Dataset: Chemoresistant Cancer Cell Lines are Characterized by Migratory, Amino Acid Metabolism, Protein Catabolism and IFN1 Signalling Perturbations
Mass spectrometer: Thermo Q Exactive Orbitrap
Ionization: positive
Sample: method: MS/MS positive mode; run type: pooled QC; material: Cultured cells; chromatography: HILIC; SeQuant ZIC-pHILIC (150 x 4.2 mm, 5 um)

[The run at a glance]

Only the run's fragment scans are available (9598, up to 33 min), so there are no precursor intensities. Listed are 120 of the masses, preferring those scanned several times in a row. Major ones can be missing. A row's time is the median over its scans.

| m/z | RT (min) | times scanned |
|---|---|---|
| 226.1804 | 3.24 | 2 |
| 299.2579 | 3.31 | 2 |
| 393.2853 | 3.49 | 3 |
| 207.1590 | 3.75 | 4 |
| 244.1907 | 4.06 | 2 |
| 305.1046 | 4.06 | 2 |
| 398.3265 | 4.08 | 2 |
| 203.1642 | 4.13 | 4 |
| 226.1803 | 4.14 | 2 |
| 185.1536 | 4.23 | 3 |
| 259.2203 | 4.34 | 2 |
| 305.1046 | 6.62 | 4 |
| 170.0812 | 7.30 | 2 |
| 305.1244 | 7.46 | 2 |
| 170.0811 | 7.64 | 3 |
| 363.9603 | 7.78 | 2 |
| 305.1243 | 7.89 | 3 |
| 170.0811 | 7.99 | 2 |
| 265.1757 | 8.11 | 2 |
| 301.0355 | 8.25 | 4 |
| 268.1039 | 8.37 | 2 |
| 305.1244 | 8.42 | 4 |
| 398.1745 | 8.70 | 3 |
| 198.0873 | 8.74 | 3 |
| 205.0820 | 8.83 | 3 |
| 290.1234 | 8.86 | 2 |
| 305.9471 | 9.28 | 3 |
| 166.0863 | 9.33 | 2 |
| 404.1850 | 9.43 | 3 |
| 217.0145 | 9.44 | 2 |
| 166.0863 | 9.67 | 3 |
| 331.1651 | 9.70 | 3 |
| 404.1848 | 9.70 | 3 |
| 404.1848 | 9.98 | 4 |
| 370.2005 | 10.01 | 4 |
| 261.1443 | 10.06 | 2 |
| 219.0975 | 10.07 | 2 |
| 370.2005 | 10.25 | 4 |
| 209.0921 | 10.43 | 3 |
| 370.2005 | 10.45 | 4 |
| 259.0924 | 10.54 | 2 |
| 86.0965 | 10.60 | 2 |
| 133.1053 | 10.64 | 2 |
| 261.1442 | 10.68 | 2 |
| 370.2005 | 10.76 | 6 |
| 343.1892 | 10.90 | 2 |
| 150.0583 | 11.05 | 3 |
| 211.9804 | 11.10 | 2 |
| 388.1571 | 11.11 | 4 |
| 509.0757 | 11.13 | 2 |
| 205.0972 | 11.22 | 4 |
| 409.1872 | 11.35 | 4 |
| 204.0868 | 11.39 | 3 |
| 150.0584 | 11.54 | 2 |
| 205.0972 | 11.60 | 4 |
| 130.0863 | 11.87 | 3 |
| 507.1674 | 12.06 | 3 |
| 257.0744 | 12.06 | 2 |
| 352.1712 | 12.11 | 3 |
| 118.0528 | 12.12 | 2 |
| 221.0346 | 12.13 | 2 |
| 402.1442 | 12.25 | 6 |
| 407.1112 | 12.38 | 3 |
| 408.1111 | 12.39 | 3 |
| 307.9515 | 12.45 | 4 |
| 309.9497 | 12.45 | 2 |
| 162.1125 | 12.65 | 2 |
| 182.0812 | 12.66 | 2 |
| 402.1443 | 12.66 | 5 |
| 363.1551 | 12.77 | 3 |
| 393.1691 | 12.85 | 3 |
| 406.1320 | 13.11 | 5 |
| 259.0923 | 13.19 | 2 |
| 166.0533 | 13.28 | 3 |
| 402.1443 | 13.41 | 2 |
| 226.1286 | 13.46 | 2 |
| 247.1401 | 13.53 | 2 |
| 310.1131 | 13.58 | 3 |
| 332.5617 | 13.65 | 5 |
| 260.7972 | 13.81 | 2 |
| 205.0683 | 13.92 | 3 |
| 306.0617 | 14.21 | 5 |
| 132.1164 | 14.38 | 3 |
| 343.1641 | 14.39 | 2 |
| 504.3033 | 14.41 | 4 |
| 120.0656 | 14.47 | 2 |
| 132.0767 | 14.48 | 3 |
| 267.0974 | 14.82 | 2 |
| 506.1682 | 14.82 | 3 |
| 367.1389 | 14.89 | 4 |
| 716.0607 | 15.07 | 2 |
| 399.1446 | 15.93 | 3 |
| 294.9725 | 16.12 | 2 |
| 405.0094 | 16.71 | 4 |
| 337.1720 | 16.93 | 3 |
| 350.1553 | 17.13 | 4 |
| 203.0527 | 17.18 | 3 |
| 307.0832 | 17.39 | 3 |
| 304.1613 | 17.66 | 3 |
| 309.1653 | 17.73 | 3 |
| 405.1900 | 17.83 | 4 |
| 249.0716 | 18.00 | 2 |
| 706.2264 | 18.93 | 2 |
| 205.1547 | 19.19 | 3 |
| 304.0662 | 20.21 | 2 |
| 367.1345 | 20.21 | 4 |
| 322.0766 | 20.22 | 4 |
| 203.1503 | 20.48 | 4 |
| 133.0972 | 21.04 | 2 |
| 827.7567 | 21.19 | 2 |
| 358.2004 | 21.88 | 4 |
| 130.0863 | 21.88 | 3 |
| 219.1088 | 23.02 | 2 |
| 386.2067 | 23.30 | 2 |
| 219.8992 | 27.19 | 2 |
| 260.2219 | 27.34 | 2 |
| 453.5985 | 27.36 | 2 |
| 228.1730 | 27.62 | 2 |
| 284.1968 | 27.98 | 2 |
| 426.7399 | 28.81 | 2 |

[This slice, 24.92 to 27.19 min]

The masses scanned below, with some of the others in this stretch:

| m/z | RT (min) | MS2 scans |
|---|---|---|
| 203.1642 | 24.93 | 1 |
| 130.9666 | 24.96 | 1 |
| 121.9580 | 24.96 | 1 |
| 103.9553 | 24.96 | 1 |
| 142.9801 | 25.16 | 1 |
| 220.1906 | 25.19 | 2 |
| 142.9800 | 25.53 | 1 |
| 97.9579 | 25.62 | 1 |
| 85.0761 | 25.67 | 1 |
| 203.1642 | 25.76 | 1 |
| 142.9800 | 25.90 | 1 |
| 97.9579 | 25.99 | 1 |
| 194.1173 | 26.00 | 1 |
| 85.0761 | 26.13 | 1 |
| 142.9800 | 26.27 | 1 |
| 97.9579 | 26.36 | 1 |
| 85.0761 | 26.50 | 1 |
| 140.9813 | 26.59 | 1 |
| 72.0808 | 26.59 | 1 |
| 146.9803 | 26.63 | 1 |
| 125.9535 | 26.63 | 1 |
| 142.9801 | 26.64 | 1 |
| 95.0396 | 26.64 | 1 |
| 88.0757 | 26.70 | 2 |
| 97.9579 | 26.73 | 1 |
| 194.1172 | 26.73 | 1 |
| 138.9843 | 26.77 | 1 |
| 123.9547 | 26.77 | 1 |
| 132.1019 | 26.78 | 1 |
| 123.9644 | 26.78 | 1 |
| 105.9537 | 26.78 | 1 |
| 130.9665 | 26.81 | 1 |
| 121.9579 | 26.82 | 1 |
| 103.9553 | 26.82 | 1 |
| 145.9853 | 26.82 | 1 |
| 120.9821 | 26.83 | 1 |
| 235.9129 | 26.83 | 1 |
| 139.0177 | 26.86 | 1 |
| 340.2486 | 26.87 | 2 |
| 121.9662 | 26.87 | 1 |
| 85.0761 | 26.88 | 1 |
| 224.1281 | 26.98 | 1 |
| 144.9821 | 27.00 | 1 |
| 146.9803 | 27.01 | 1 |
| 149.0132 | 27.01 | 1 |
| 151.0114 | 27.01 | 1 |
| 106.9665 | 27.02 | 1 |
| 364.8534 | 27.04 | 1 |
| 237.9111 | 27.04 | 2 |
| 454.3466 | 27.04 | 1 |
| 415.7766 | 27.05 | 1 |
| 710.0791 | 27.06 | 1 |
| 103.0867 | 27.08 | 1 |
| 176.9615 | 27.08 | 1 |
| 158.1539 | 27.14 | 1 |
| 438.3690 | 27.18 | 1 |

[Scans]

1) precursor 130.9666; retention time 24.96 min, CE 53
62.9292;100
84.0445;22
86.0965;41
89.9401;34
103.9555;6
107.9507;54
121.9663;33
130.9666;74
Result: Probably not a sample metabolite as such: copper adduct ion, CuC3H4N2+.

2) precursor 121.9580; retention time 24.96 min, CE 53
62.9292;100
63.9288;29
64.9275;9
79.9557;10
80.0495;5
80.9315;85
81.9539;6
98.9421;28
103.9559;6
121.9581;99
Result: Likely inorganic or metal-containing ion.

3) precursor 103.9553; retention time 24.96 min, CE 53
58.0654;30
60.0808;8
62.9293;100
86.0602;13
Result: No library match. Formula: undetermined.

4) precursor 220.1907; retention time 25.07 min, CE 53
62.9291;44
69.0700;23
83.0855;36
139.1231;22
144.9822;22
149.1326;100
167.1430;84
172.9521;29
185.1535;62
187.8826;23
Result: Ion C11H26NO3+, likely [M+NH4]+ of C11H22O3; structure open.
Assigned peaks:
  185.1535 = C11H21O2+ (loss of H2O + NH3)
  167.1430 = C11H19O+ (loss of 2 H2O + NH3)
  149.1326 = C11H17+
  83.0855 = C6H11+
  69.0700 = C5H9+
Ranked candidates for C11H22O3 [M+NH4]+:
  10-hydroxyundecanoic acid, CC(O)CCCCCCCCC(=O)O, p=0.16
  11-hydroxyundecanoic acid, O=C(O)CCCCCCCCCCO, p=0.11
  none of these, p=0.73

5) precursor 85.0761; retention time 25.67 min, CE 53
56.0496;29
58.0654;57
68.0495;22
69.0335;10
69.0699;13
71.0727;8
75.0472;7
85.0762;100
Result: Ion formula C4H9N2+; adduct and structure open.
Assigned peaks:
  85.0762 = precursor
  68.0495 = C4H6N+ (loss of NH3)
  58.0654 = C3H8N+ (loss of HCN)
  56.0496 = C3H6N+ (loss of CH3N)

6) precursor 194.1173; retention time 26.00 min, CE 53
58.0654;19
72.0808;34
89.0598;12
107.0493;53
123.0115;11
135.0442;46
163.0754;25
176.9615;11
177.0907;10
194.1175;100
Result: Ion formula C11H16NO2+; adduct and structure open.
Assigned peaks:
  194.1175 = precursor
  177.0907 = C11H13O2+ (loss of NH3)
  163.0754 = C10H11O2+ (loss of CH5N)
  135.0442 = C8H7O2+ (loss of C3H9N)
  107.0493 = C7H7O+ (loss of C4H9NO)
  72.0808 = C4H10N+
  58.0654 = C3H8N+

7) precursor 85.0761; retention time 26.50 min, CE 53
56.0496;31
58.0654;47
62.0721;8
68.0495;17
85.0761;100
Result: Ion formula C4H9N2+; adduct and structure open.
Assigned peaks:
  85.0761 = precursor
  68.0495 = C4H6N+ (loss of NH3)
  58.0654 = C3H8N+ (loss of HCN)
  56.0496 = C3H6N+ (loss of CH3N)
Ranked candidates for C4H8N2 [M+H]+:
  Dimethylaminoacetonitrile, CN(C)CC#N, p=0.11
  none of these, p=0.89

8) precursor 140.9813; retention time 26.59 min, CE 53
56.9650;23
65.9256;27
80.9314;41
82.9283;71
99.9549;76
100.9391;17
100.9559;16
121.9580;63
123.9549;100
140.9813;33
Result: Likely inorganic or metal-containing ion.

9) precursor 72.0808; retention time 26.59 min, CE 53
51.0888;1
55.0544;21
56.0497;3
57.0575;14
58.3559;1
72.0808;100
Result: Ion C4H10N+, likely [M+H]+ of C4H9N; structure open.
Assigned peaks:
  72.0808 = precursor
  56.0497 = C3H6N+ (loss of CH4)
  55.0544 = C4H7+ (loss of NH3)

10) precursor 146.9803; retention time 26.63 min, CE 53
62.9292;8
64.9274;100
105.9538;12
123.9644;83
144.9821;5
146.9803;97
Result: Likely inorganic or metal-containing ion.

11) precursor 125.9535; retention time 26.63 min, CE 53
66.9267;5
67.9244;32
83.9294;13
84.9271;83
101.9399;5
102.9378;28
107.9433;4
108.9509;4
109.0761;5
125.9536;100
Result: Likely inorganic or metal-containing ion.

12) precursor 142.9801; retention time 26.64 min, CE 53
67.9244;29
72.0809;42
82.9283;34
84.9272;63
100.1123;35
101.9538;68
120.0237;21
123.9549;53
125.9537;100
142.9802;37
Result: Likely inorganic or metal-containing ion.

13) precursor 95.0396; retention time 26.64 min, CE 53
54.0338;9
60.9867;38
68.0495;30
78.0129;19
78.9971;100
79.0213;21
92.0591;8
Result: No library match. Formula: undetermined. Precursor loses NH3 to 78.0129.

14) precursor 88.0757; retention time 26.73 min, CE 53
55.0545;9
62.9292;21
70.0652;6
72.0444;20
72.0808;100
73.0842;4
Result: Ion formula C4H10NO+; adduct and structure open.

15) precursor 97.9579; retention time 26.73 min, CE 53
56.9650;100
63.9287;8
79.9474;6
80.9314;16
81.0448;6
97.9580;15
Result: Likely inorganic or metal-containing ion. The spectrum may be mixed.

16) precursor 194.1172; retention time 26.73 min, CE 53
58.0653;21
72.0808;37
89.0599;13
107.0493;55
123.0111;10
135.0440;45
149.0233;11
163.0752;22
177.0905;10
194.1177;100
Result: Ion C11H16NO2+, likely [M+H]+ of C11H15NO2; structure open.
Assigned peaks:
  194.1177 = precursor
  177.0905 = C11H13O2+ (loss of NH3)
  163.0752 = C10H11O2+ (loss of CH5N)
  135.0440 = C8H7O2+ (loss of C3H9N)
  107.0493 = C7H7O+ (loss of C4H9NO)
  72.0808 = C4H10N+
  58.0653 = C3H8N+

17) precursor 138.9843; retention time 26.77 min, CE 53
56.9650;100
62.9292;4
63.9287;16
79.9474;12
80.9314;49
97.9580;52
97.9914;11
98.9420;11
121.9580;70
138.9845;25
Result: Likely inorganic or metal-containing ion.

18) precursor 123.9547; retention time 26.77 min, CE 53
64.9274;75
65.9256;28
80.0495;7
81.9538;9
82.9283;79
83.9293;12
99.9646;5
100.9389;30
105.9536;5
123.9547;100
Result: Likely inorganic or metal-containing ion.

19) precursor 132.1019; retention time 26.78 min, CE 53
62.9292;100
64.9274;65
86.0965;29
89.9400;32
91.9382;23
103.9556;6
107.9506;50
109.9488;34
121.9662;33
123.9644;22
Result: Ion C6H14NO2+, likely [M+H]+ of C6H13NO2; structure open. Much of the strong signal is not assigned to this ion.

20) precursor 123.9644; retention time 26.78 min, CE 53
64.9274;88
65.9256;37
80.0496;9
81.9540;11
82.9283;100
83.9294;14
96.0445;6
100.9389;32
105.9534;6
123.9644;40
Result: Likely inorganic or metal-containing ion. The spectrum may be mixed.

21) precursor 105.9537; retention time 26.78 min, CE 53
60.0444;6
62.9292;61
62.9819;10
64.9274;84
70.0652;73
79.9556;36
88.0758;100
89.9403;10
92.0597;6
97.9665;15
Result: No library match. Formula: undetermined. The spectrum may be mixed.

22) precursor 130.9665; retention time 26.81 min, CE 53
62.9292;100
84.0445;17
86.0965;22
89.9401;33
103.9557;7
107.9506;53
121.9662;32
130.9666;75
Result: Probably not a sample metabolite as such: copper adduct ion, CuC3H4N2+.

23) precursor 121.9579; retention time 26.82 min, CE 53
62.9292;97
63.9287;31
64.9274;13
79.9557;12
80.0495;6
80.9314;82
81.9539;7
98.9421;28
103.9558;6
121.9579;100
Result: Likely inorganic or metal-containing ion.

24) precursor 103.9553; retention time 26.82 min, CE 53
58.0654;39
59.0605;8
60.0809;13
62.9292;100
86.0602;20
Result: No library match. Formula: undetermined. The spectrum may be mixed.

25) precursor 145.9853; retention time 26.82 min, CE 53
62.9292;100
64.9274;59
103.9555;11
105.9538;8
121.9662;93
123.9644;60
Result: Likely inorganic or metal-containing ion.

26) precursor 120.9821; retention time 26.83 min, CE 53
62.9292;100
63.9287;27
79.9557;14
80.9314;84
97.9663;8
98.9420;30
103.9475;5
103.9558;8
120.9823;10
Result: Likely inorganic or metal-containing ion.

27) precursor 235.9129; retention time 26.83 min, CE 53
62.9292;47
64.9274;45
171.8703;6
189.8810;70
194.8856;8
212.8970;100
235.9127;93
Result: Likely inorganic or metal-containing ion.

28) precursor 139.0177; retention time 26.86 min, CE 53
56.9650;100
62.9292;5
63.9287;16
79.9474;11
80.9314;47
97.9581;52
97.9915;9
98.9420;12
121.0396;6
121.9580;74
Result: Likely inorganic or metal-containing ion. The spectrum may be mixed.

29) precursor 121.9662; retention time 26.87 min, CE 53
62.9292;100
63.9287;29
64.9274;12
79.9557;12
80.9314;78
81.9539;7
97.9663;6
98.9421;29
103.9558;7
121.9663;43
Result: Likely inorganic or metal-containing ion. The spectrum may be mixed.

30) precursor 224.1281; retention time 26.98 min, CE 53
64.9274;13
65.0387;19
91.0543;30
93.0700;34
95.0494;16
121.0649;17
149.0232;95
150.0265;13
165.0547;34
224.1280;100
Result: Ion formula C12H18NO3+; adduct and structure open.
Assigned peaks:
  224.1280 = precursor
  165.0547 = C9H9O3+ (loss of C3H9N)
  121.0649 = C8H9O+
  95.0494 = C6H7O+
  93.0700 = C7H9+
  91.0543 = C7H7+
  65.0387 = C5H5+

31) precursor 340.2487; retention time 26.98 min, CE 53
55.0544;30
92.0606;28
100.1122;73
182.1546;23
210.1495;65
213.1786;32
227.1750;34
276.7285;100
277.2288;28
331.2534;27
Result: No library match. Formula: undetermined. Fragments with one fitting formula: 100.1122 C6H14N+, 55.0544 C4H7+.

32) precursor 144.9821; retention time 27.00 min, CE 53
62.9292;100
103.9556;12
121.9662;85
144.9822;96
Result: Likely inorganic or metal-containing ion.

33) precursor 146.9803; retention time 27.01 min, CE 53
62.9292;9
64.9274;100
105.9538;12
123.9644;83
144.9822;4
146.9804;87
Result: Likely inorganic or metal-containing ion.

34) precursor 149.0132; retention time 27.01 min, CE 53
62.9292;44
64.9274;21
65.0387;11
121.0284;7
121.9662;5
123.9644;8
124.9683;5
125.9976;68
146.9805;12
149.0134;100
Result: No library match. Formula: undetermined.

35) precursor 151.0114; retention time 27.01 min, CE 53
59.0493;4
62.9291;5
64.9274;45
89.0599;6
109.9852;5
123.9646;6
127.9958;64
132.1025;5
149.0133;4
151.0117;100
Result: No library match. Formula: undetermined.

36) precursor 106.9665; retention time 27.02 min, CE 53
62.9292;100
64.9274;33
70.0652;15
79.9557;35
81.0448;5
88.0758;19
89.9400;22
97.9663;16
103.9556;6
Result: Likely inorganic or metal-containing ion.

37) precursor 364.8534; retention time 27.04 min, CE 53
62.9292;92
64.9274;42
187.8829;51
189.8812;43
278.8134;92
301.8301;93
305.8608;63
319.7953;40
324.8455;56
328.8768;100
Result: Likely inorganic or metal-containing ion.

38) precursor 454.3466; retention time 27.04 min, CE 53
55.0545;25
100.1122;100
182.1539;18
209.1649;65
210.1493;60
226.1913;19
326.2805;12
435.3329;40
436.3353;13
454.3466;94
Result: Tentatively O=C1CCCCC(=O)NCCCCCCNC(=O)CCCCC(=O)NCCCCCCN1 (C24H44N4O4, [M+H]+). The selected precursor is its M+1 isotope peak.

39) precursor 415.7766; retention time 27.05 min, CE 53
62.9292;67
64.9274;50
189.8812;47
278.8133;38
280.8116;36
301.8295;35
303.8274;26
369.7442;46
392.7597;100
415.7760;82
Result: Likely inorganic or metal-containing ion.

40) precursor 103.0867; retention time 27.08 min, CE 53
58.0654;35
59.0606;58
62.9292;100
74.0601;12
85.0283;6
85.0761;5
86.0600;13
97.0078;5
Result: Best ion formula, uncertain: C4H11N2O+.
Assigned peaks:
  86.0600 = C4H8NO+ (loss of NH3)
  85.0761 = C4H9N2+ (loss of H2O)
  74.0601 = C3H8NO+ (loss of CH3N)
  59.0606 = C2H7N2+ (loss of C2H4O)
  58.0654 = C3H8N+ (loss of CH3NO)

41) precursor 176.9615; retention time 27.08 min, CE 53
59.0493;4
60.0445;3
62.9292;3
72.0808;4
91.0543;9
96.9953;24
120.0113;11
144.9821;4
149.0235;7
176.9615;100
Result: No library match. Formula: undetermined. Precursor loses HPO3 to 96.9953.

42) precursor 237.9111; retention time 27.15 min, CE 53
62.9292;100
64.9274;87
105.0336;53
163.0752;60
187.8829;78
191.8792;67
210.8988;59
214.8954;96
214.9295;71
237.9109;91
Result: Likely inorganic or metal-containing ion. The spectrum may be mixed.

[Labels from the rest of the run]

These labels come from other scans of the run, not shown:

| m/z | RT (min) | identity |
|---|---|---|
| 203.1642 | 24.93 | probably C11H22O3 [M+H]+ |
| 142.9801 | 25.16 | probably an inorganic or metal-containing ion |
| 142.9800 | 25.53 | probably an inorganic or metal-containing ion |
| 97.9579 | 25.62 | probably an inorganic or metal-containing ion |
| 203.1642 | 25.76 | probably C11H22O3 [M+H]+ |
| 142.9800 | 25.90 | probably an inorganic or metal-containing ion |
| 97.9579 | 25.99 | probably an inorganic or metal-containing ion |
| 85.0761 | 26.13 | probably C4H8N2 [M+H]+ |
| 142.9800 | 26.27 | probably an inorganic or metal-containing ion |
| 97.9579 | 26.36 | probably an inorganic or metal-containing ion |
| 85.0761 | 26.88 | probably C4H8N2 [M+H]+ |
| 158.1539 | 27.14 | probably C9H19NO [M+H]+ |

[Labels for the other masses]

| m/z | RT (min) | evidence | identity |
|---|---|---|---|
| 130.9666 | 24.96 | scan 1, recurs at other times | probably a copper adduct ion (perhaps background, or a peak's tail) |
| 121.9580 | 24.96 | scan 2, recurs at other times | probably an inorganic or metal-containing ion (perhaps background, or a peak's tail) |
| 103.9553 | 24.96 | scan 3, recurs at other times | unlabelled (perhaps background, or a peak's tail) |
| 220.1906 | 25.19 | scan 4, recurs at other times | probably C11H22O3 [M+NH4]+ (perhaps background, or a peak's tail) |
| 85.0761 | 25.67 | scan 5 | C4H9N2+ |
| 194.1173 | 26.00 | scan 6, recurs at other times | C11H16NO2+ (perhaps background, or a peak's tail) |
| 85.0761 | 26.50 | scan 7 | C4H9N2+ |
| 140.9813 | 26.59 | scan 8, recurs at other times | probably an inorganic or metal-containing ion (perhaps background, or a peak's tail) |
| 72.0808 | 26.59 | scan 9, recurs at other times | probably C4H9N [M+H]+ (perhaps background, or a peak's tail) |
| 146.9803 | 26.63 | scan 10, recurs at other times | probably an inorganic or metal-containing ion (perhaps background, or a peak's tail) |
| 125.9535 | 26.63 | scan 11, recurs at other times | probably an inorganic or metal-containing ion (perhaps background, or a peak's tail) |
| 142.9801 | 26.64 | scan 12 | probably an inorganic or metal-containing ion |
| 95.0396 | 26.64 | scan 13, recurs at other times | unlabelled (perhaps background, or a peak's tail) |
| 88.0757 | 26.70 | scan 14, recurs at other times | probably C4H10NO+ (perhaps background, or a peak's tail) |
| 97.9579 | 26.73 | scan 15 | probably an inorganic or metal-containing ion |
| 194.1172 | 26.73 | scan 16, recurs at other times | probably C11H15NO2 [M+H]+ (perhaps background, or a peak's tail) |
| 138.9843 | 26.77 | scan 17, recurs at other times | probably an inorganic or metal-containing ion (perhaps background, or a peak's tail) |
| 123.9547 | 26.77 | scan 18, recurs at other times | probably an inorganic or metal-containing ion (perhaps background, or a peak's tail) |
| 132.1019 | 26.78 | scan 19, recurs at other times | probably C6H13NO2 [M+H]+ (the spectrum may be mixed) (perhaps background, or a peak's tail) |
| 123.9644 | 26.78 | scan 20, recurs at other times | probably an inorganic or metal-containing ion (perhaps background, or a peak's tail) |
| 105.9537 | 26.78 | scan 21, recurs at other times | unlabelled (perhaps background, or a peak's tail) |
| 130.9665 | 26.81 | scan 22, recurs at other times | probably a copper adduct ion (perhaps background, or a peak's tail) |
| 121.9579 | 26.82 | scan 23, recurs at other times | probably an inorganic or metal-containing ion (perhaps background, or a peak's tail) |
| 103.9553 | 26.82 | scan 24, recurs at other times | unlabelled (perhaps background, or a peak's tail) |
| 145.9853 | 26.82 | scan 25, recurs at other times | probably an inorganic or metal-containing ion (perhaps background, or a peak's tail) |
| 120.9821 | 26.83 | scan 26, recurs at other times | probably an inorganic or metal-containing ion (perhaps background, or a peak's tail) |
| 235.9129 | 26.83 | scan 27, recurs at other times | probably an inorganic or metal-containing ion (perhaps background, or a peak's tail) |
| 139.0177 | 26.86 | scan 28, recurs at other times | probably an inorganic or metal-containing ion (perhaps background, or a peak's tail) |
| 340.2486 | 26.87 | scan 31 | unlabelled |
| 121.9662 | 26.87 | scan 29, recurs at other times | probably an inorganic or metal-containing ion (perhaps background, or a peak's tail) |
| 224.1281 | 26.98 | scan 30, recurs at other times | C12H18NO3+ (perhaps background, or a peak's tail) |
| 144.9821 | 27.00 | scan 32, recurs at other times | probably an inorganic or metal-containing ion (perhaps background, or a peak's tail) |
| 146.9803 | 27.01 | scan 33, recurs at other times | probably an inorganic or metal-containing ion (perhaps background, or a peak's tail) |
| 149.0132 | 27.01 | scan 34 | unlabelled |
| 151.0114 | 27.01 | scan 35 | unlabelled |
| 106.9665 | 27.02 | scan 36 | probably an inorganic or metal-containing ion |
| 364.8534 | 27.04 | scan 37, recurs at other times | probably an inorganic or metal-containing ion (perhaps background, or a peak's tail) |
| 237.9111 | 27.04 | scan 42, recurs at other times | probably an inorganic or metal-containing ion (perhaps background, or a peak's tail) |
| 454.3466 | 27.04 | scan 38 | perhaps an isotope peak of C24H45N4O4+ |
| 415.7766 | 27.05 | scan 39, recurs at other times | probably an inorganic or metal-containing ion (perhaps background, or a peak's tail) |
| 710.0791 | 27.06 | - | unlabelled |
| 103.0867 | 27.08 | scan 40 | tentatively C4H11N2O+ |
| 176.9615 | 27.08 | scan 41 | unlabelled |
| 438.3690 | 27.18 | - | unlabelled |